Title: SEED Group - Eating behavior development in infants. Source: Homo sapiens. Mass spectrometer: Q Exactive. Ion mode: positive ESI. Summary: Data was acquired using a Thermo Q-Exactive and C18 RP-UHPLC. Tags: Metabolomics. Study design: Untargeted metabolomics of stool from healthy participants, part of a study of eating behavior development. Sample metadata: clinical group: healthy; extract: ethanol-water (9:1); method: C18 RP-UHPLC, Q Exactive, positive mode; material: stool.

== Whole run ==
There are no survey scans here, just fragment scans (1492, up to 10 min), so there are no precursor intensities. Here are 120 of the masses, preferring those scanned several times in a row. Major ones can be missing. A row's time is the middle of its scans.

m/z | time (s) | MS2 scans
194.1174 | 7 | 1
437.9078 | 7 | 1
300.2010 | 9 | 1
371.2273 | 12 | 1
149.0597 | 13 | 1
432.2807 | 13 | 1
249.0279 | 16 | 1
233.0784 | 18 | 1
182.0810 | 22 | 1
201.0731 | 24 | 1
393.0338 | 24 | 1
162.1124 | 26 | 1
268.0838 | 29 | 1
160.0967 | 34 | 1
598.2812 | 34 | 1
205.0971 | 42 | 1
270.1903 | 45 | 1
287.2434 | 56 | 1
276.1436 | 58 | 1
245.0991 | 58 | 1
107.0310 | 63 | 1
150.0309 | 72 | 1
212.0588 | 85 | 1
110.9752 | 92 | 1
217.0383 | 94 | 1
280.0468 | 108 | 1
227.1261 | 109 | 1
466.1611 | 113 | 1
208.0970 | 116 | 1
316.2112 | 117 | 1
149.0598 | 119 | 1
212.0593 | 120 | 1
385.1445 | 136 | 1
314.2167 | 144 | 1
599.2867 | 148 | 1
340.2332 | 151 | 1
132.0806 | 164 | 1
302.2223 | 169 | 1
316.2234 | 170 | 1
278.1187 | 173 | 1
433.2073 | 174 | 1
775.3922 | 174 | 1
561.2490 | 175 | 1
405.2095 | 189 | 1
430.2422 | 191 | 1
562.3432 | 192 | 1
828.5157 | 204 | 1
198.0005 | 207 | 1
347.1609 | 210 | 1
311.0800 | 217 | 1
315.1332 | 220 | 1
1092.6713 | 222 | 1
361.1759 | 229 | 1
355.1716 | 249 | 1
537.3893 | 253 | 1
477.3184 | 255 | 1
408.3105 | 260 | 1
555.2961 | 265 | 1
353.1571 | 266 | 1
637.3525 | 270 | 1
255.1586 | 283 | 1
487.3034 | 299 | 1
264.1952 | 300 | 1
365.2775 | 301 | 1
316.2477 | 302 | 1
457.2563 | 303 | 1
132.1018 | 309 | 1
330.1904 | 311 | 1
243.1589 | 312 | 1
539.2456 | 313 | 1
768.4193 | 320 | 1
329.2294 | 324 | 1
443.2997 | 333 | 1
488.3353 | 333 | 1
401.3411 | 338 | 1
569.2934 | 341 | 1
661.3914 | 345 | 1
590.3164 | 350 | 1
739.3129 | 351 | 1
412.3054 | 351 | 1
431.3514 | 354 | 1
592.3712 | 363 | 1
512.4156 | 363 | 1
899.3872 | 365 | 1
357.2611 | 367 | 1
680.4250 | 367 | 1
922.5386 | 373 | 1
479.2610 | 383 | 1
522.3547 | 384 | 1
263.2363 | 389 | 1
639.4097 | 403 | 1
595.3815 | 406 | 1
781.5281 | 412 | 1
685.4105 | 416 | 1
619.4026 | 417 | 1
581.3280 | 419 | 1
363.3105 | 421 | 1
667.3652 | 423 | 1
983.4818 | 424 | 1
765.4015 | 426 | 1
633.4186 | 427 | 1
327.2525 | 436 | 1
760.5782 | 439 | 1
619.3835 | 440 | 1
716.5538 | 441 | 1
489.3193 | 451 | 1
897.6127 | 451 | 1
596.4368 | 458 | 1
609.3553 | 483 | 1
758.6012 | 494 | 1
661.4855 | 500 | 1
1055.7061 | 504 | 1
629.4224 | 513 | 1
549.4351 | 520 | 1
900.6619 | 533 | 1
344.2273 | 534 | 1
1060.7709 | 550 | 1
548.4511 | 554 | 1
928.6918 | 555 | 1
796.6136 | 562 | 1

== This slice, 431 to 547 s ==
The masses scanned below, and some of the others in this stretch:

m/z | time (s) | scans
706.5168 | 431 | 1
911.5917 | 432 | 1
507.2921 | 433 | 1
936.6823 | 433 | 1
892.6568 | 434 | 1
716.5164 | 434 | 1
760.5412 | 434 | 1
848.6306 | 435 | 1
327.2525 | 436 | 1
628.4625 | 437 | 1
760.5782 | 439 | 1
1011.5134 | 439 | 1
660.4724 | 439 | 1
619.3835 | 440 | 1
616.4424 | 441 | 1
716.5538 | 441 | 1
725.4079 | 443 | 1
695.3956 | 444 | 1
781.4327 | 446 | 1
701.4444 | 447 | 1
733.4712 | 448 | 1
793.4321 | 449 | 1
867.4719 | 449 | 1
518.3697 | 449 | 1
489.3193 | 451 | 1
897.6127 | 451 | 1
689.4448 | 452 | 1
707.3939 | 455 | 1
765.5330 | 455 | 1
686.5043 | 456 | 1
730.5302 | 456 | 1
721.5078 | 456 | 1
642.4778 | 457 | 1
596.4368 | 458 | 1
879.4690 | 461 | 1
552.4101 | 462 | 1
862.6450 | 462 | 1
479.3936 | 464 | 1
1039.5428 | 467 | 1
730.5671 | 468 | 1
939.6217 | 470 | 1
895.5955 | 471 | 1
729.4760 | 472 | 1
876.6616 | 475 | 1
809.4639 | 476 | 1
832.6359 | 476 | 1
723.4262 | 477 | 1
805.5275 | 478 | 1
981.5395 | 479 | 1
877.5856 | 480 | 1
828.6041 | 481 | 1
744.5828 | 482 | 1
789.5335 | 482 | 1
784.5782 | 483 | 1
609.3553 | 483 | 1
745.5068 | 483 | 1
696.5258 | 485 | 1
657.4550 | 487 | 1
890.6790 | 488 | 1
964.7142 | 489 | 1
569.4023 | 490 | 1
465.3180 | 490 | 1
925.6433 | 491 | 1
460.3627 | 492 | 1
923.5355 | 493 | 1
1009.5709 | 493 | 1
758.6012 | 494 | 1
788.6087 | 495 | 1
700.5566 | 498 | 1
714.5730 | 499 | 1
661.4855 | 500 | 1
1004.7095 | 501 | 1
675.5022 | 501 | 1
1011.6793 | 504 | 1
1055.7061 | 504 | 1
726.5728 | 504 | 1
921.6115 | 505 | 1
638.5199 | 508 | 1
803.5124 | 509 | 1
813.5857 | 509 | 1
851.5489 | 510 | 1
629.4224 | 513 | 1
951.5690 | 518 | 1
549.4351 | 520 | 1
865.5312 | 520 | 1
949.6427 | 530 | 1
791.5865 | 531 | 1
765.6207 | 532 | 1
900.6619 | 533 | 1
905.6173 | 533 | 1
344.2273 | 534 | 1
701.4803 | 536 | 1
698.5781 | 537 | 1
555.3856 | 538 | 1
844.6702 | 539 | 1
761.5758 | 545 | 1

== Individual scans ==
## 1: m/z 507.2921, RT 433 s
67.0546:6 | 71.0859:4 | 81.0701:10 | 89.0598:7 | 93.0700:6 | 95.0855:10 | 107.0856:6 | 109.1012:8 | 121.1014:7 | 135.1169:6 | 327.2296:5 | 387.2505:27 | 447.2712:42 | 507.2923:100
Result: Ion C26H44NaO8+, likely [M+Na]+ of C26H44O8; structure open. Confidence 0.98.
Peak formulas, by exact mass:
507.2923 precursor
447.2712 C24H40NaO6+
387.2505 C22H36NaO4+
327.2296 C20H32NaO2+
135.1169 C10H15+
121.1014 C9H13+
109.1012 C8H13+
107.0856 C8H11+
95.0855 C7H11+
93.0700 C7H9+
89.0598 C4H9O2+
81.0701 C6H9+
71.0859 C5H11+
67.0546 C5H7+

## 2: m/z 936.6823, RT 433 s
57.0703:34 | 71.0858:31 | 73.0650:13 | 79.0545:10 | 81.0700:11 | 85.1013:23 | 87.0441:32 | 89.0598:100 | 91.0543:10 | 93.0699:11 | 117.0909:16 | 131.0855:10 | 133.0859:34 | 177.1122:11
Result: Tentative composition C46H98NO17+. Confidence 0.56.
Peak formulas, by exact mass:
177.1122 C8H17O4+
131.0855 C10H11+
117.0909 C6H13O2+
93.0699 C7H9+
91.0543 C7H7+
89.0598 C4H9O2+
87.0441 C4H7O2+
85.1013 C6H13+
81.0700 C6H9+
79.0545 C6H7+
73.0650 C4H9O+
71.0858 C5H11+
57.0703 C4H9+
Ranked candidates for C46H94O17 [M+NH4]+:
CCCCCCCCCCCCCCOCCOCCOCCOCCOCCOCCOCCOCCOCCOCCOCCOCCOCCOCCOCCOCCO: 38%
not listed: 62%

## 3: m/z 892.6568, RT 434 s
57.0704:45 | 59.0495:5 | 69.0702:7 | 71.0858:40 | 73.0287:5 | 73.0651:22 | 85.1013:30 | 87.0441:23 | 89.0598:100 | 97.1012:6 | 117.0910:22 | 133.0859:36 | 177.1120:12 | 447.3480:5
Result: Ion C44H94NO16+, likely [M+NH4]+ of C44H90O16; structure open. Confidence 0.92.
Peak formulas, by exact mass:
447.3480 C28H47O4+
177.1120 C8H17O4+
117.0910 C6H13O2+
97.1012 C7H13+
89.0598 C4H9O2+
87.0441 C4H7O2+
85.1013 C6H13+
73.0651 C4H9O+
73.0287 C3H5O2+
71.0858 C5H11+
69.0702 C5H9+
59.0495 C3H7O+
57.0704 C4H9+

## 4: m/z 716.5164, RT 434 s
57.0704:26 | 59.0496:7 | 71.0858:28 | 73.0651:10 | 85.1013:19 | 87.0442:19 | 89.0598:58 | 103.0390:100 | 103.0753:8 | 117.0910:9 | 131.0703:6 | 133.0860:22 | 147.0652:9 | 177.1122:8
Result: Ion C35H74NO13+, likely [M+NH4]+ of C35H70O13; structure open. Confidence 0.93.
Peak formulas, by exact mass:
177.1122 C8H17O4+
147.0652 C6H11O4+
131.0703 C6H11O3+
117.0910 C6H13O2+
103.0753 C5H11O2+
103.0390 C4H7O3+
89.0598 C4H9O2+
87.0442 C4H7O2+
85.1013 C6H13+
73.0651 C4H9O+
71.0858 C5H11+
59.0496 C3H7O+
57.0704 C4H9+
Ranked candidates for C35H70O13 [M+NH4]+:
CCCCCCCCCCCCCOCCOCCOCCOCCOCCOCCOCCOCCOCCOCCOCC(=O)O: 49%
not listed: 51%

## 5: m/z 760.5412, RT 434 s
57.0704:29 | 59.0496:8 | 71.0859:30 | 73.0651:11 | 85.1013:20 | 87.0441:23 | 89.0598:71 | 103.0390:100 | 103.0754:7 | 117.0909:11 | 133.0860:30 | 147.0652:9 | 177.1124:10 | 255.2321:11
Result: [M+NH4]+ of C37H74O14; a weak lead is CCCCCCCCCCCCCOCCOCCOCCOCCOCCOCCOCCOCCOCCOCCOCCOCC(=O)O or something close to it. Confidence 0.56.
Peak formulas, by exact mass:
255.2321 C16H31O2+
177.1124 C8H17O4+
147.0652 C6H11O4+
117.0909 C6H13O2+
103.0754 C5H11O2+
103.0390 C4H7O3+
89.0598 C4H9O2+
87.0441 C4H7O2+
85.1013 C6H13+
73.0651 C4H9O+
71.0859 C5H11+
59.0496 C3H7O+
57.0704 C4H9+

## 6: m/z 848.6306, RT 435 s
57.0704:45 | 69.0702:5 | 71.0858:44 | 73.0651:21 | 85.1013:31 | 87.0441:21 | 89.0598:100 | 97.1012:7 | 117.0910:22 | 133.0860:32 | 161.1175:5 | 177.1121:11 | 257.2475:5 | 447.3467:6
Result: Ion C42H90NO15+, likely [M+NH4]+ of C42H86O15; structure open. Confidence 0.95. Likely class: Organooxygen compounds.
Peak formulas, by exact mass:
447.3467 C28H47O4+
257.2475 C16H33O2+
177.1121 C8H17O4+
161.1175 C8H17O3+
117.0910 C6H13O2+
97.1012 C7H13+
89.0598 C4H9O2+
87.0441 C4H7O2+
85.1013 C6H13+
73.0651 C4H9O+
71.0858 C5H11+
69.0702 C5H9+
57.0704 C4H9+

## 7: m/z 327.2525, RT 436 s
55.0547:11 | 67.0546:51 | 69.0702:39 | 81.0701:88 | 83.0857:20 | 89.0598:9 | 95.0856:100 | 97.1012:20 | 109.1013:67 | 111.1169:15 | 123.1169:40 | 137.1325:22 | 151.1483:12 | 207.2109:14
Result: Ion C19H35O4+, likely [M+H]+ of C19H34O4; structure open. Confidence 0.94.
Peak formulas, by exact mass:
207.2109 C15H27+
151.1483 C11H19+
137.1325 C10H17+
123.1169 C9H15+
111.1169 C8H15+
109.1013 C8H13+
97.1012 C7H13+
95.0856 C7H11+
83.0857 C6H11+
81.0701 C6H9+
69.0702 C5H9+
67.0546 C5H7+
55.0547 C4H7+

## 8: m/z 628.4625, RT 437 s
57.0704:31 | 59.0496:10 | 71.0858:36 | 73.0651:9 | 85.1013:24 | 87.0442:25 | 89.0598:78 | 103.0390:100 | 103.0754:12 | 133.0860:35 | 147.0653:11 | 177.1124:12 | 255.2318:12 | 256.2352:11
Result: [M+NH4]+ of C31H62O11; a weak lead is CCCCCCCCCCCCCOCCOCCOCCOCCOCCOCCOCCOCCOCC(=O)O or something close to it. Confidence 0.56. Likely class: Carboxylic acids and derivatives.
Peak formulas, by exact mass:
255.2318 C16H31O2+
177.1124 C8H17O4+
147.0653 C6H11O4+
103.0754 C5H11O2+
103.0390 C4H7O3+
89.0598 C4H9O2+
87.0442 C4H7O2+
85.1013 C6H13+
73.0651 C4H9O+
71.0858 C5H11+
59.0496 C3H7O+
57.0704 C4H9+

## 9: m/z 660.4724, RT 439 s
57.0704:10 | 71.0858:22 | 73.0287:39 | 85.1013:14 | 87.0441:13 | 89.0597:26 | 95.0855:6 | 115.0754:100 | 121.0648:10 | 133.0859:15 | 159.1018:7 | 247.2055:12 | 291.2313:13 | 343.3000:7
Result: Low-mass fragments fit 159.1018 C8H15O3+, 121.0648 C8H9O+, 115.0754 C6H11O2+, 95.0855 C7H11+, 89.0597 C4H9O2+, 87.0441 C4H7O2+, 85.1013 C6H13+, 73.0287 C3H5O2+, 71.0858 C5H11+, 57.0704 C4H9+. Possible markers: 89.0597 (polyethylene glycol unit). No formula scored well. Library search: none.

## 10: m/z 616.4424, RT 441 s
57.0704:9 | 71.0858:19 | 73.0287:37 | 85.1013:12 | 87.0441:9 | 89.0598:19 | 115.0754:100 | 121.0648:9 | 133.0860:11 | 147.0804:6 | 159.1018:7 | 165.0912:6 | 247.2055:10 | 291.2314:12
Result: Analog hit: Nonoxynol-9 | CCCCCCCCCc1ccc(OCCOCCOCCOCCOCCOCCOCCOCCOCCO)cc1 | [M+NH4]+ | delta -18.0106 | -H2O. Ion formula C33H62NO9+. The formula is firmer than the structure.
Peak formulas, by exact mass:
291.2314 C19H31O2+
247.2055 C17H27O+
165.0912 C10H13O2+
159.1018 C8H15O3+
147.0804 C10H11O+
121.0648 C8H9O+
115.0754 C6H11O2+
87.0441 C4H7O2+
85.1013 C6H13+
71.0858 C5H11+
57.0704 C4H9+

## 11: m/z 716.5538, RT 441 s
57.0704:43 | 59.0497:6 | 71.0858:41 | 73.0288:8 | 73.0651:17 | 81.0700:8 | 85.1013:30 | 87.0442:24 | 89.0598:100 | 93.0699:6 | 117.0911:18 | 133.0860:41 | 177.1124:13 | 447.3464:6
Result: [M+NH4]+ of C36H74O12; a weak lead is CCCCCCCCCCCCCCOCCOCCOCCOCCOCCOCCOCCOCCOCCOCCOCCO or something close to it. Confidence 0.54. Likely class: Organooxygen compounds.
Peak formulas, by exact mass:
177.1124 C8H17O4+
117.0911 C6H13O2+
93.0699 C7H9+
89.0598 C4H9O2+
87.0442 C4H7O2+
85.1013 C6H13+
81.0700 C6H9+
73.0651 C4H9O+
73.0288 C3H5O2+
71.0858 C5H11+
59.0497 C3H7O+
57.0704 C4H9+

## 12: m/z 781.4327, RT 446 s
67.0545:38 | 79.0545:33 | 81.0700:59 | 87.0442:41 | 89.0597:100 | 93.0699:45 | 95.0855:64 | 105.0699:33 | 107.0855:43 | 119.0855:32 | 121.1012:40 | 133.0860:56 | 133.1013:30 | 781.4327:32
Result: Formula only (level 4): C41H64O14, [M+H]+.
Peak formulas, by exact mass:
781.4327 precursor
121.1012 C9H13+
119.0855 C9H11+
107.0855 C8H11+
105.0699 C8H9+
95.0855 C7H11+
93.0699 C7H9+
89.0597 C4H9O2+
87.0442 C4H7O2+
81.0700 C6H9+
79.0545 C6H7+
67.0545 C5H7+

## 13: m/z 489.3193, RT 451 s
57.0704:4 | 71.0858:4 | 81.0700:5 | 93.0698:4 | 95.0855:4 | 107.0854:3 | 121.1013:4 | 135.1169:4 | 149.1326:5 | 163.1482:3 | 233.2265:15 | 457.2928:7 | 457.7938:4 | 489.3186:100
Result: Mass differences fit CH4O to 457.2928. Low-mass fragments fit 163.1482 C12H19+, 149.1326 C11H17+, 135.1169 C10H15+, 121.1013 C9H13+, 107.0854 C8H11+, 95.0855 C7H11+, 93.0698 C7H9+, 81.0700 C6H9+, 71.0858 C5H11+, 57.0704 C4H9+. Formula candidates: C29H45O6+ 0.34. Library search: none.

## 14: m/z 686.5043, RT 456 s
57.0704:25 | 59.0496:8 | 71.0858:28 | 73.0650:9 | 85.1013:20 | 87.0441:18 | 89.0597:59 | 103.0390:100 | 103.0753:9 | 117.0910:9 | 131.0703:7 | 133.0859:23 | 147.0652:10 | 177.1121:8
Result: Ion C34H72NO12+, likely [M+NH4]+ of C34H68O12; structure open. Confidence 0.94.
Peak formulas, by exact mass:
177.1121 C8H17O4+
147.0652 C6H11O4+
131.0703 C6H11O3+
117.0910 C6H13O2+
103.0753 C5H11O2+
103.0390 C4H7O3+
89.0597 C4H9O2+
87.0441 C4H7O2+
85.1013 C6H13+
73.0650 C4H9O+
71.0858 C5H11+
59.0496 C3H7O+
57.0704 C4H9+
Ranked candidates for C34H68O12 [M+NH4]+:
CCCCCCCCCCCCCCOCCOCCOCCOCCOCCOCCOCCOCCOCCOCC(=O)O: 11%
CCCCCCCCCCOCCOCCOCCOCCOCCOCCOCCOCCOCCOCC(=O)OC(C)(C)C: 7%
CCCCCCCCCCCCCCOC(=O)COCCOCCOCCOCCOCCOCCOCCOCCOCCO (in silico): 5%
not listed: 77%

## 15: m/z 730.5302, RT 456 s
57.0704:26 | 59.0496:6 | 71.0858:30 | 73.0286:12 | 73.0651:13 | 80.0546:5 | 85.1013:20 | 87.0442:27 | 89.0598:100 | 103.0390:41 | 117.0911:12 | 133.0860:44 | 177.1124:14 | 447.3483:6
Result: Ion C36H76NO13+, likely [M+NH4]+ of C36H72O13; structure open. Confidence 0.96. Likely class: Carboxylic acids and derivatives.
Peak formulas, by exact mass:
177.1124 C8H17O4+
117.0911 C6H13O2+
103.0390 C4H7O3+
89.0598 C4H9O2+
87.0442 C4H7O2+
85.1013 C6H13+
73.0651 C4H9O+
73.0286 C3H5O2+
71.0858 C5H11+
59.0496 C3H7O+
57.0704 C4H9+

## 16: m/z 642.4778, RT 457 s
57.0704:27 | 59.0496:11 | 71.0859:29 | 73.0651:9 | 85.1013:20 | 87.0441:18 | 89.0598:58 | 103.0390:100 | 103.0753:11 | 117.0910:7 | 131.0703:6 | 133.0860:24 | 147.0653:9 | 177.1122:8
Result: [M+NH4]+ of C32H64O11; a weak lead is CCCCCCCCCCCCCCOCCOCCOCCOCCOCCOCCOCCOCCOCC(=O)O or something close to it. Confidence 0.52. Likely class: Carboxylic acids and derivatives.
Peak formulas, by exact mass:
177.1122 C8H17O4+
147.0653 C6H11O4+
131.0703 C6H11O3+
117.0910 C6H13O2+
103.0753 C5H11O2+
103.0390 C4H7O3+
89.0598 C4H9O2+
87.0441 C4H7O2+
85.1013 C6H13+
73.0651 C4H9O+
71.0859 C5H11+
59.0496 C3H7O+
57.0704 C4H9+

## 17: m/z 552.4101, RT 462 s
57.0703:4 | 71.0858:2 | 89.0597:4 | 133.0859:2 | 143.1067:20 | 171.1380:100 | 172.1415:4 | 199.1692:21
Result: Ion C28H58NO9+, likely [M+NH4]+ of C28H54O9; structure open. Confidence 0.99.
Peak formulas, by exact mass:
199.1692 C12H23O2+
171.1380 C10H19O2+
143.1067 C8H15O2+
89.0597 C4H9O2+
Ranked candidates for C28H54O9 [M+NH4]+:
CCCCCCCC(=O)OCCOCCOCCOCCOCCOCCOC(=O)CCCCCCC: 42%
CCCCCCCCCC(=O)OCCOCCOCCOCCOCCOCCOC(=O)CCCCC: 30%
CCCCCCCC(=O)OCCOCCOCCOCCOCCOCCOC(=O)C(CC)CCCC: 5%
not listed: 23%

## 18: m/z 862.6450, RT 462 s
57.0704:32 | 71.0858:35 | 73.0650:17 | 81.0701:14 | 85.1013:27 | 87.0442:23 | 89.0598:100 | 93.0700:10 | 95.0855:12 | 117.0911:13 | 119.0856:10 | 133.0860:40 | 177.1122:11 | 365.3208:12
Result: [M+NH4]+ of C43H88O15; probably CCCCCCCCCCCCCCCOCCOCCOCCOCCOCCOCCOCCOCCOCCOCCOCCOCCOCCOCCO or a near isomer. Confidence 0.70.
Peak formulas, by exact mass:
365.3208 C27H41+
177.1122 C8H17O4+
119.0856 C9H11+
117.0911 C6H13O2+
95.0855 C7H11+
93.0700 C7H9+
89.0598 C4H9O2+
87.0442 C4H7O2+
85.1013 C6H13+
81.0701 C6H9+
73.0650 C4H9O+
71.0858 C5H11+
57.0704 C4H9+

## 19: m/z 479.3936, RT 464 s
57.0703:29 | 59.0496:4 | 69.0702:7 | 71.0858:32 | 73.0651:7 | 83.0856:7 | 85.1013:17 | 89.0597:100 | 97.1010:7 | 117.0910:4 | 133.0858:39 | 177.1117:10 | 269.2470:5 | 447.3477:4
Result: [M+H]+ of C26H54O7; a weak lead is 3,6,9,12,15,18-Hexaoxadotriacontan-1-ol, CCCCCCCCCCCCCCOCCOCCOCCOCCOCCOCCO or something close to it. Confidence 0.66. Likely class: Organooxygen compounds.
Peak formulas, by exact mass:
97.1010 C7H13+
85.1013 C6H13+
83.0856 C6H11+
73.0651 C4H9O+
71.0858 C5H11+
69.0702 C5H9+
57.0703 C4H9+

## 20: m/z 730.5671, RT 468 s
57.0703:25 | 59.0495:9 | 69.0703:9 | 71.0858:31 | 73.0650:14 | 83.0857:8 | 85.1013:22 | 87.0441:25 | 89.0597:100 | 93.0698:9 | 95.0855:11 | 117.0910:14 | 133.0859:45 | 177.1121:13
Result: Tentative composition C37H80NO12+. Confidence 0.58.
Peak formulas, by exact mass:
177.1121 C8H17O4+
117.0910 C6H13O2+
95.0855 C7H11+
93.0698 C7H9+
89.0597 C4H9O2+
87.0441 C4H7O2+
85.1013 C6H13+
83.0857 C6H11+
73.0650 C4H9O+
71.0858 C5H11+
69.0703 C5H9+
59.0495 C3H7O+
57.0703 C4H9+
Ranked candidates for C37H76O12 [M+NH4]+:
CCCCCCCCCCCCCCCOCCOCCOCCOCCOCCOCCOCCOCCOCCOCCOCCO: 50%
not listed: 50%

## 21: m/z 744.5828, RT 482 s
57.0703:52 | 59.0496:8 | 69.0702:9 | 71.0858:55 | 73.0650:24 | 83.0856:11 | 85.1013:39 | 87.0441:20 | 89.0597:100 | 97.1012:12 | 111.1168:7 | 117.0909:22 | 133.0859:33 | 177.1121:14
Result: Ion C38H82NO12+, likely [M+NH4]+ of C38H78O12; structure open. Confidence 0.96. Likely class: Organooxygen compounds.
Peak formulas, by exact mass:
177.1121 C8H17O4+
117.0909 C6H13O2+
111.1168 C8H15+
97.1012 C7H13+
89.0597 C4H9O2+
87.0441 C4H7O2+
85.1013 C6H13+
83.0856 C6H11+
73.0650 C4H9O+
71.0858 C5H11+
69.0702 C5H9+
59.0496 C3H7O+
57.0703 C4H9+
Ranked candidates for C38H78O12 [M+NH4]+:
CCCCCCCCCCCCCCCCOCCOCCOCCOCCOCCOCCOCCOCCOCCOCCOCCO: 44%
not listed: 56%

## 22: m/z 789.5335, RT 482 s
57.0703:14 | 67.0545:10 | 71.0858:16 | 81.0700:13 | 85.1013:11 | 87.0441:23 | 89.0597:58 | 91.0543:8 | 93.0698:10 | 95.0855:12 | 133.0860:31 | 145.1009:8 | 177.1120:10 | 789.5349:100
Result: Ion C40H78NaO13+, likely [M+Na]+ of C40H78O13; structure open. This ion alone may not settle the call. Confidence 0.91.
Peak formulas, by exact mass:
789.5349 precursor
177.1120 C8H17O4+
145.1009 C11H13+
95.0855 C7H11+
93.0698 C7H9+
91.0543 C7H7+
89.0597 C4H9O2+
87.0441 C4H7O2+
85.1013 C6H13+
81.0700 C6H9+
71.0858 C5H11+
67.0545 C5H7+
57.0703 C4H9+

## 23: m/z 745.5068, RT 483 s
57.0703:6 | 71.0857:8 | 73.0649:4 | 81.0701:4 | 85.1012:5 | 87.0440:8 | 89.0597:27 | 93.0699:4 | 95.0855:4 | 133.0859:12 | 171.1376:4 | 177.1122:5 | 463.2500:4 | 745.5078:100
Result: Ion C38H74NaO12+, likely [M+Na]+ of C38H74O12; structure open. This ion alone may not settle the call. Confidence 0.92.
Peak formulas, by exact mass:
745.5078 precursor
463.2500 C20H40NaO10+
177.1122 C8H17O4+
171.1376 C10H19O2+
95.0855 C7H11+
93.0699 C7H9+
89.0597 C4H9O2+
87.0440 C4H7O2+
85.1012 C6H13+
81.0701 C6H9+
73.0649 C4H9O+
71.0857 C5H11+
57.0703 C4H9+

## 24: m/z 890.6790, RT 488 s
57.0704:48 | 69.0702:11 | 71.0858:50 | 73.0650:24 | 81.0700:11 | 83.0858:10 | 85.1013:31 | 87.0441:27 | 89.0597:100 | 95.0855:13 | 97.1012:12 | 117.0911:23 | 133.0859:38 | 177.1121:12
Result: [M+NH4]+ of C45H92O15; a weak lead is CCCCCCCCCCCCCCCCCOCCOCCOCCOCCOCCOCCOCCOCCOCCOCCOCCOCCOCCOCCO or something close to it. Confidence 0.51. Likely class: Organooxygen compounds.
Peak formulas, by exact mass:
177.1121 C8H17O4+
117.0911 C6H13O2+
97.1012 C7H13+
95.0855 C7H11+
89.0597 C4H9O2+
87.0441 C4H7O2+
85.1013 C6H13+
83.0858 C6H11+
81.0700 C6H9+
73.0650 C4H9O+
71.0858 C5H11+
69.0702 C5H9+
57.0704 C4H9+

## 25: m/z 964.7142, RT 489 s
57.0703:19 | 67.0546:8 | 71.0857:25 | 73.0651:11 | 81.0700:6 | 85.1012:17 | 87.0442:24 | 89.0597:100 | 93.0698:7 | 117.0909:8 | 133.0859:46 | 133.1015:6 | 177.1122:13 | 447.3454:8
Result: Ion C48H102NO17+, likely [M+NH4]+ of C48H98O17; structure open. Confidence 0.92.
Peak formulas, by exact mass:
447.3454 C28H47O4+
177.1122 C8H17O4+
117.0909 C6H13O2+
93.0698 C7H9+
89.0597 C4H9O2+
87.0442 C4H7O2+
85.1012 C6H13+
81.0700 C6H9+
73.0651 C4H9O+
71.0857 C5H11+
67.0546 C5H7+
57.0703 C4H9+

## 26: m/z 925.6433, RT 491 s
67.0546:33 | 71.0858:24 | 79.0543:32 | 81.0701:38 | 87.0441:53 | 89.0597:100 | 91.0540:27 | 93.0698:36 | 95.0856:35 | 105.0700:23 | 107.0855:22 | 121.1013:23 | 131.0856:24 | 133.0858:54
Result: Ion C46H94NaO16+, likely [M+Na]+ of C46H94O16; structure open. Confidence 0.87. Likely class: Organooxygen compounds. This ion alone may not settle the call.
Peak formulas, by exact mass:
131.0856 C10H11+
121.1013 C9H13+
107.0855 C8H11+
105.0700 C8H9+
95.0856 C7H11+
93.0698 C7H9+
91.0540 C7H7+
89.0597 C4H9O2+
87.0441 C4H7O2+
81.0701 C6H9+
79.0543 C6H7+
71.0858 C5H11+
67.0546 C5H7+

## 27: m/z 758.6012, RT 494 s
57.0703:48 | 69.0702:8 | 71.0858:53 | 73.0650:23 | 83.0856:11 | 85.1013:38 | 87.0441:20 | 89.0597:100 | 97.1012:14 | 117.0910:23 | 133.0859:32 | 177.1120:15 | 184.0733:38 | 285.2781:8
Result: Low-mass fragments fit 117.0910 C6H13O2+, 97.1012 C7H13+, 89.0597 C4H9O2+, 87.0441 C4H7O2+, 85.1013 C6H13+, 83.0856 C6H11+, 73.0650 C4H9O+, 71.0858 C5H11+, 69.0702 C5H9+, 57.0703 C4H9+. Possible markers: 89.0597 (polyethylene glycol unit). No formula scored well. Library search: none.

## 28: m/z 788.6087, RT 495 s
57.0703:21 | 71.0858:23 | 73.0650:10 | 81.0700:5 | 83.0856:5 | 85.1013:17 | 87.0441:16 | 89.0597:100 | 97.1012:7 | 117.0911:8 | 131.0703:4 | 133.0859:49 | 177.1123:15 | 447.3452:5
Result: Ion C40H86NO13+, likely [M+NH4]+ of C40H82O13; structure open. Confidence 0.99. Likely class: Organooxygen compounds.
Peak formulas, by exact mass:
177.1123 C8H17O4+
131.0703 C6H11O3+
117.0911 C6H13O2+
97.1012 C7H13+
89.0597 C4H9O2+
87.0441 C4H7O2+
85.1013 C6H13+
83.0856 C6H11+
81.0700 C6H9+
73.0650 C4H9O+
71.0858 C5H11+
57.0703 C4H9+

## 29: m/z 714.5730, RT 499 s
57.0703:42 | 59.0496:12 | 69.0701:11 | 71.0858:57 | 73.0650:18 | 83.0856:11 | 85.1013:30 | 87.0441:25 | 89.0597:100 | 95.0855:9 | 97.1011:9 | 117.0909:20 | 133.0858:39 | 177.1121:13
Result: Ion C37H80NO11+, likely [M+NH4]+ of C37H76O11; structure open. Confidence 0.81. Likely class: Organooxygen compounds.
Peak formulas, by exact mass:
117.0909 C6H13O2+
97.1011 C7H13+
95.0855 C7H11+
87.0441 C4H7O2+
85.1013 C6H13+
83.0856 C6H11+
73.0650 C4H9O+
71.0858 C5H11+
69.0701 C5H9+
59.0496 C3H7O+
57.0703 C4H9+
Ranked candidates for C37H76O11 [M+NH4]+:
CCCCCCCCCCCCCOCC(C)OCC(C)OCC(C)OCC(C)OCCOCCOCCOCCOCCOCCO: 43%
CCCCCCCCCCCCCCOCC(C)OCC(C)OCC(C)OCCOCCOCCOCCOCCOCCOCCO: 5%
not listed: 52%

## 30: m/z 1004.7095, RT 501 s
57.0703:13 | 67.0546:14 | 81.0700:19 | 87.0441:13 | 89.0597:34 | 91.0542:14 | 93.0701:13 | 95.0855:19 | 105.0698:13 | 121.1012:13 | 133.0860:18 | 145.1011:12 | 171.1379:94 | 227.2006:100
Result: Low-mass fragments fit 171.1379 C10H19O2+, 145.1011 C11H13+, 121.1012 C9H13+, 105.0698 C8H9+, 95.0855 C7H11+, 93.0701 C7H9+, 91.0542 C7H7+, 89.0597 C4H9O2+, 87.0441 C4H7O2+, 81.0700 C6H9+, 67.0546 C5H7+, 57.0703 C4H9+. Possible markers: 89.0597 (polyethylene glycol unit). No formula scored well. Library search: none.

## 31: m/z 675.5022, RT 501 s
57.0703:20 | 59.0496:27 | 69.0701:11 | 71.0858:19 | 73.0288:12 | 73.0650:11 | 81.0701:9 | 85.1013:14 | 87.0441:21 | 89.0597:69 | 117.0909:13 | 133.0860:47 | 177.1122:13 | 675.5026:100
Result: Low-mass fragments fit 117.0909 C6H13O2+, 89.0597 C4H9O2+, 87.0441 C4H7O2+, 85.1013 C6H13+, 81.0701 C6H9+, 73.0650 C4H9O+, 73.0288 C3H5O2+, 71.0858 C5H11+, 69.0701 C5H9+, 59.0496 C3H7O+, 57.0703 C4H9+. Possible markers: 89.0597 (polyethylene glycol unit). Formula candidates: C37H71O10+ 0.23. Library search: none.

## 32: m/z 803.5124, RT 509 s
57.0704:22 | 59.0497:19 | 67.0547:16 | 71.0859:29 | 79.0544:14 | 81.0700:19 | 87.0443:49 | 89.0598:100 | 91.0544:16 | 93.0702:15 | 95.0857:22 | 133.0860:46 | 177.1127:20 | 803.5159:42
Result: Low-mass fragments fit 95.0857 C7H11+, 93.0702 C7H9+, 91.0544 C7H7+, 89.0598 C4H9O2+, 87.0443 C4H7O2+, 81.0700 C6H9+, 79.0544 C6H7+, 71.0859 C5H11+, 67.0547 C5H7+, 59.0497 C3H7O+, 57.0704 C4H9+. Possible markers: 91.0544 (benzyl or tropylium), 89.0598 (polyethylene glycol unit). No formula scored well. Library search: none.

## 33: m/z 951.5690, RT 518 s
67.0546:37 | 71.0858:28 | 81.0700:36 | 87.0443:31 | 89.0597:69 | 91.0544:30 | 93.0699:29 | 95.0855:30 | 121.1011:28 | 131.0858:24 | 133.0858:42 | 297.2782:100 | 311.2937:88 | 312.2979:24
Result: Low-mass fragments fit 131.0858 C10H11+, 121.1011 C9H13+, 95.0855 C7H11+, 93.0699 C7H9+, 91.0544 C7H7+, 89.0597 C4H9O2+, 87.0443 C4H7O2+, 81.0700 C6H9+, 71.0858 C5H11+, 67.0546 C5H7+. Possible markers: 91.0544 (benzyl or tropylium), 89.0597 (polyethylene glycol unit). No formula scored well. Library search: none.

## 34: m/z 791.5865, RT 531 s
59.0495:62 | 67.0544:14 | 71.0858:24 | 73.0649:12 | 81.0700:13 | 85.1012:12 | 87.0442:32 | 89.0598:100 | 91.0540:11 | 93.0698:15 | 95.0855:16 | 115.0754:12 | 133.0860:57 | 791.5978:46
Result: Low-mass fragments fit 115.0754 C6H11O2+, 95.0855 C7H11+, 93.0698 C7H9+, 91.0540 C7H7+, 89.0598 C4H9O2+, 87.0442 C4H7O2+, 85.1012 C6H13+, 81.0700 C6H9+, 73.0649 C4H9O+, 71.0858 C5H11+, 67.0544 C5H7+, 59.0495 C3H7O+. Possible markers: 89.0598 (polyethylene glycol unit). No formula scored well. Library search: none.

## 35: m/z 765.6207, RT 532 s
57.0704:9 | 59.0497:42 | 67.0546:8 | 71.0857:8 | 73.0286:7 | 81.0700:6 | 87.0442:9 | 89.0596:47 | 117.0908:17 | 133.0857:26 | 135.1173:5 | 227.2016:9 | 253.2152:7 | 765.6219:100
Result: Low-mass fragments fit 135.1173 C10H15+, 117.0908 C6H13O2+, 89.0596 C4H9O2+, 87.0442 C4H7O2+, 81.0700 C6H9+, 73.0286 C3H5O2+, 71.0857 C5H11+, 67.0546 C5H7+, 59.0497 C3H7O+, 57.0704 C4H9+. Possible markers: 89.0596 (polyethylene glycol unit). No formula scored well. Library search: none.

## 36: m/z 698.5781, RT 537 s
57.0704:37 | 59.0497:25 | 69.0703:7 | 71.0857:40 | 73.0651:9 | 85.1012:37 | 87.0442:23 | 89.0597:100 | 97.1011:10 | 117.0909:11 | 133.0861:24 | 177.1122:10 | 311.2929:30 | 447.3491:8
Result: [M+NH4]+ of C37H76O10; a weak lead is CCCCCCCCCCCCCCOCC(C)OCC(C)OCC(C)OCC(C)OCC(C)OCCOCCOCCOCCO or something close to it. Confidence 0.52. Likely class: Organooxygen compounds.
Peak formulas, by exact mass:
117.0909 C6H13O2+
97.1011 C7H13+
87.0442 C4H7O2+
85.1012 C6H13+
73.0651 C4H9O+
71.0857 C5H11+
69.0703 C5H9+
59.0497 C3H7O+
57.0704 C4H9+

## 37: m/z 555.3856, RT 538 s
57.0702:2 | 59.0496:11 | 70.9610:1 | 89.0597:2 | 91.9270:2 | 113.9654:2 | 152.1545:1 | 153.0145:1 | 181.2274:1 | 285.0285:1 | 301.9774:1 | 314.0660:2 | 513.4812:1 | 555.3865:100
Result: Low-mass fragments fit 89.0597 C4H9O2+, 59.0496 C3H7O+, 57.0702 C4H9+. Possible markers: 89.0597 (polyethylene glycol unit). No formula scored well. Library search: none.

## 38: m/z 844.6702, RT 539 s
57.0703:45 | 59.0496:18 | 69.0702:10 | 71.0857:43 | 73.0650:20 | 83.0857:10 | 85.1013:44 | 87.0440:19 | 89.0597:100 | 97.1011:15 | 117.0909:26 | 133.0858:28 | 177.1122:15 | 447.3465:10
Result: Ion C44H94NO13+, likely [M+NH4]+ of C44H90O13; structure open. Confidence 0.87. Likely class: Organooxygen compounds.
Peak formulas, by exact mass:
447.3465 C28H47O4+
117.0909 C6H13O2+
97.1011 C7H13+
87.0440 C4H7O2+
85.1013 C6H13+
83.0857 C6H11+
73.0650 C4H9O+
71.0857 C5H11+
69.0702 C5H9+
59.0496 C3H7O+
57.0703 C4H9+
Ranked candidates for C44H90O13 [M+NH4]+:
CCCCCCCCCCCCOCCOCCOCCOCCOCCOCCOCCOCCOCCOCCOCCOCCOCCCCCCCC: 5%
CCCCCCCCCCCCCCOCC(C)OCC(C)OCC(C)OCC(C)OCC(C)OCC(C)OCCOCCOCCOCCOCCOCCO: 5%
not listed: 90%

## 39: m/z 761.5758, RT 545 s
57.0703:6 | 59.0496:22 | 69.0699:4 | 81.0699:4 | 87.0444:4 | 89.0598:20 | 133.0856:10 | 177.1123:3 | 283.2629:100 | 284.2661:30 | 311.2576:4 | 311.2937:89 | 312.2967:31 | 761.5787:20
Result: Low-mass fragments fit 89.0598 C4H9O2+, 59.0496 C3H7O+, 57.0703 C4H9+. Possible markers: 89.0598 (polyethylene glycol unit). No formula scored well. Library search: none.

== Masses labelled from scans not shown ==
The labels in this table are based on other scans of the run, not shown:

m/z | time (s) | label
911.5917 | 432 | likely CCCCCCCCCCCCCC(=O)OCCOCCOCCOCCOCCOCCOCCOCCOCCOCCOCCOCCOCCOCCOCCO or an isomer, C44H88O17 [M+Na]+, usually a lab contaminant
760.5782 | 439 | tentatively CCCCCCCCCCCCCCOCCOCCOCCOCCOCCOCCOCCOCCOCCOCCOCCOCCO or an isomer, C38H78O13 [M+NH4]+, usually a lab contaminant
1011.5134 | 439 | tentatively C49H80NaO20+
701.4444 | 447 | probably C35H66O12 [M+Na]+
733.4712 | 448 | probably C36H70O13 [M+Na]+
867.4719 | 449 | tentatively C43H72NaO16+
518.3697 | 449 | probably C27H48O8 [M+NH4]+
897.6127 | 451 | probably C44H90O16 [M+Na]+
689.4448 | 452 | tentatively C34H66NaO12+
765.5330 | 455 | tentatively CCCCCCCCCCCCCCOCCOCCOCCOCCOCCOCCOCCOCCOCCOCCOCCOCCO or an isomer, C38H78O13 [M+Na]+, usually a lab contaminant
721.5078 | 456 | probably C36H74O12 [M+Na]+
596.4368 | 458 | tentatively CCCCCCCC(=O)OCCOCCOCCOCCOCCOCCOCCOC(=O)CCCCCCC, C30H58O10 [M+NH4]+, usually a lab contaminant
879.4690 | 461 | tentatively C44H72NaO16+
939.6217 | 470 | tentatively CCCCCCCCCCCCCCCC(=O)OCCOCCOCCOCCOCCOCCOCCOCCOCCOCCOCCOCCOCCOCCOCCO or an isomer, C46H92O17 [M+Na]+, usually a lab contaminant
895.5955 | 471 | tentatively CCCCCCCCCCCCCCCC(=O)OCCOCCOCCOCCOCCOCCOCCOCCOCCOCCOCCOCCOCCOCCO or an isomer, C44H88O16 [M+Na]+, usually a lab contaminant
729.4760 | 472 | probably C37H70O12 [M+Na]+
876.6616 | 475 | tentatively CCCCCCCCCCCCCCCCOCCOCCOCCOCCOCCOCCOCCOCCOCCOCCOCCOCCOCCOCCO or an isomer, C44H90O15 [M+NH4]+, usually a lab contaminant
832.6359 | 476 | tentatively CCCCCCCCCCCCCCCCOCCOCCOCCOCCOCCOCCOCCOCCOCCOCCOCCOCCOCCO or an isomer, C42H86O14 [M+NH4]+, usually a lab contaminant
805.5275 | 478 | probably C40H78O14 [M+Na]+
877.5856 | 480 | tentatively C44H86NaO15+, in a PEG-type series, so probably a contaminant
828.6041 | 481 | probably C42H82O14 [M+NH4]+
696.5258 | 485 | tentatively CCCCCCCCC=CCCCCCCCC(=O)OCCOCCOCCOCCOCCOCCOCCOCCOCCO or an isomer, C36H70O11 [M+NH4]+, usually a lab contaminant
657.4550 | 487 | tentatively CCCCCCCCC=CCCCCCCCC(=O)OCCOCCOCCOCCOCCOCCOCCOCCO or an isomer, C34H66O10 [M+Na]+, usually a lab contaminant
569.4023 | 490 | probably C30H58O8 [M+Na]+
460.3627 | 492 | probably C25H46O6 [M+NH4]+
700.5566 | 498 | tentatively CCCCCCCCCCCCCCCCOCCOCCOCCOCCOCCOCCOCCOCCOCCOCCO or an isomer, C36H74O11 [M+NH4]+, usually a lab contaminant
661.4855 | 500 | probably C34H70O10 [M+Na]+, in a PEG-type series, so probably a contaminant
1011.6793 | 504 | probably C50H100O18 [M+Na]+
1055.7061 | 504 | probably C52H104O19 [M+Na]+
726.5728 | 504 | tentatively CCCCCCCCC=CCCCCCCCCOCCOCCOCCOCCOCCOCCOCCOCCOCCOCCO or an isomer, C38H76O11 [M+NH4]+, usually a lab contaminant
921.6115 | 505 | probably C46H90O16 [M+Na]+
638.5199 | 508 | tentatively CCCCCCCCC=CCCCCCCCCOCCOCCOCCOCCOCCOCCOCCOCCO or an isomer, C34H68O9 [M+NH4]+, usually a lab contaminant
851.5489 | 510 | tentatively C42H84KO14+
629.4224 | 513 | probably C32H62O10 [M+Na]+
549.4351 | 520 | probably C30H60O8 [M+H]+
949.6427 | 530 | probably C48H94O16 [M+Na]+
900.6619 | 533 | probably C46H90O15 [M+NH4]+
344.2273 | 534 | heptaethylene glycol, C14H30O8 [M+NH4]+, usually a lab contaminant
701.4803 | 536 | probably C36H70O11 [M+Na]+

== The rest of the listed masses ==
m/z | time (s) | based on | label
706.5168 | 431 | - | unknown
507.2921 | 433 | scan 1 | probably C26H44O8 [M+Na]+
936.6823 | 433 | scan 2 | tentatively C46H98NO17+, in a PEG-type series, so probably a contaminant
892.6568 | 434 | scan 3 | probably C44H90O16 [M+NH4]+, in a PEG-type series, so probably a contaminant
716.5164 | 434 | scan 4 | probably C35H70O13 [M+NH4]+
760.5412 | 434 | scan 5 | tentatively CCCCCCCCCCCCCOCCOCCOCCOCCOCCOCCOCCOCCOCCOCCOCCOCC(=O)O or an isomer, C37H74O14 [M+NH4]+, usually a lab contaminant
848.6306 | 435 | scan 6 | probably C42H86O15 [M+NH4]+, in a PEG-type series, so probably a contaminant
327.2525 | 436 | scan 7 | probably C19H34O4 [M+H]+
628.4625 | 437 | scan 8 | tentatively CCCCCCCCCCCCCOCCOCCOCCOCCOCCOCCOCCOCCOCC(=O)O or an isomer, C31H62O11 [M+NH4]+, usually a lab contaminant
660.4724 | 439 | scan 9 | unknown
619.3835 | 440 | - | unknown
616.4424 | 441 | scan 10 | C33H62NO9+
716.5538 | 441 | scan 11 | tentatively CCCCCCCCCCCCCCOCCOCCOCCOCCOCCOCCOCCOCCOCCOCCOCCO or an isomer, C36H74O12 [M+NH4]+, usually a lab contaminant
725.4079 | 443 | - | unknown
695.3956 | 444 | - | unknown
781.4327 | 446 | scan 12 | probably C41H64O14 [M+H]+
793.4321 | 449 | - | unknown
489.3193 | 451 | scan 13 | unknown
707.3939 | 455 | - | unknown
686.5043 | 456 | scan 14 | probably C34H68O12 [M+NH4]+
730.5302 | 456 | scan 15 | probably C36H72O13 [M+NH4]+
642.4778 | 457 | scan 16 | tentatively CCCCCCCCCCCCCCOCCOCCOCCOCCOCCOCCOCCOCCOCC(=O)O or an isomer, C32H64O11 [M+NH4]+, usually a lab contaminant
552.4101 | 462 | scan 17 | probably C28H54O9 [M+NH4]+
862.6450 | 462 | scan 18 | likely CCCCCCCCCCCCCCCOCCOCCOCCOCCOCCOCCOCCOCCOCCOCCOCCOCCOCCOCCO or an isomer, C43H88O15 [M+NH4]+, usually a lab contaminant
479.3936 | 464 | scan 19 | tentatively 3,6,9,12,15,18-Hexaoxadotriacontan-1-ol or an isomer, C26H54O7 [M+H]+, usually a lab contaminant
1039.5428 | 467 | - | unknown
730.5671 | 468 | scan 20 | tentatively C37H80NO12+
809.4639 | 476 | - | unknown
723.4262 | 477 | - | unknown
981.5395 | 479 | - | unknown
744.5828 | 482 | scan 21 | probably C38H78O12 [M+NH4]+
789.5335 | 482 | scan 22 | probably C40H78O13 [M+Na]+, in a PEG-type series, so probably a contaminant
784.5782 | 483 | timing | probably [M+NH4]+ of the molecule that gives 789.5335 (C40H78O13), in a PEG-type series, so probably a contaminant
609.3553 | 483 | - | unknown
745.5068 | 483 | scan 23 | probably C38H74O12 [M+Na]+, in a PEG-type series, so probably a contaminant
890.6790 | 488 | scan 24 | tentatively CCCCCCCCCCCCCCCCCOCCOCCOCCOCCOCCOCCOCCOCCOCCOCCOCCOCCOCCOCCO or an isomer, C45H92O15 [M+NH4]+, usually a lab contaminant
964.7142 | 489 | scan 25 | probably C48H98O17 [M+NH4]+
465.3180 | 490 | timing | probably [M+Na]+ of the molecule that gives 460.3627 (C25H46O6)
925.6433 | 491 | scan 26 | probably C46H94O16 [M+Na]+, in a PEG-type series, so probably a contaminant
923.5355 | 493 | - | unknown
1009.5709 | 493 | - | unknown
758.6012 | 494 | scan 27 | unknown
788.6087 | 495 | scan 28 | probably C40H82O13 [M+NH4]+
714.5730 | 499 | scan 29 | probably C37H76O11 [M+NH4]+
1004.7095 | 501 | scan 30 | unknown
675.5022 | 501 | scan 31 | unknown
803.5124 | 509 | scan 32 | unknown
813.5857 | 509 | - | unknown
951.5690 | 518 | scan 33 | unknown
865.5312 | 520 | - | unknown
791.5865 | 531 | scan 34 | unknown
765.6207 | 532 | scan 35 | unknown
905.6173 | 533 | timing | probably [M+Na]+ of the molecule that gives 900.6619 (C46H90O15)
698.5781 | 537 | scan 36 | tentatively CCCCCCCCCCCCCCOCC(C)OCC(C)OCC(C)OCC(C)OCC(C)OCCOCCOCCOCCO or an isomer, C37H76O10 [M+NH4]+, usually a lab contaminant
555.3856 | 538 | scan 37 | unknown
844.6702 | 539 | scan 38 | probably C44H90O13 [M+NH4]+
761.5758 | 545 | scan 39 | unknown

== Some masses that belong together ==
- At 482 s, 2 masses probably come from one molecule, C40H78O13, in a PEG-type series, so probably a contaminant: 789.5335 [M+Na]+ and 784.5782 [M+NH4]+.
- At 492 s, 2 masses probably come from one molecule, C25H46O6: 460.3627 [M+NH4]+ and 465.3180 [M+Na]+.
- At 533 s, 2 masses probably come from one molecule, C46H90O15: 900.6619 [M+NH4]+ and 905.6173 [M+Na]+.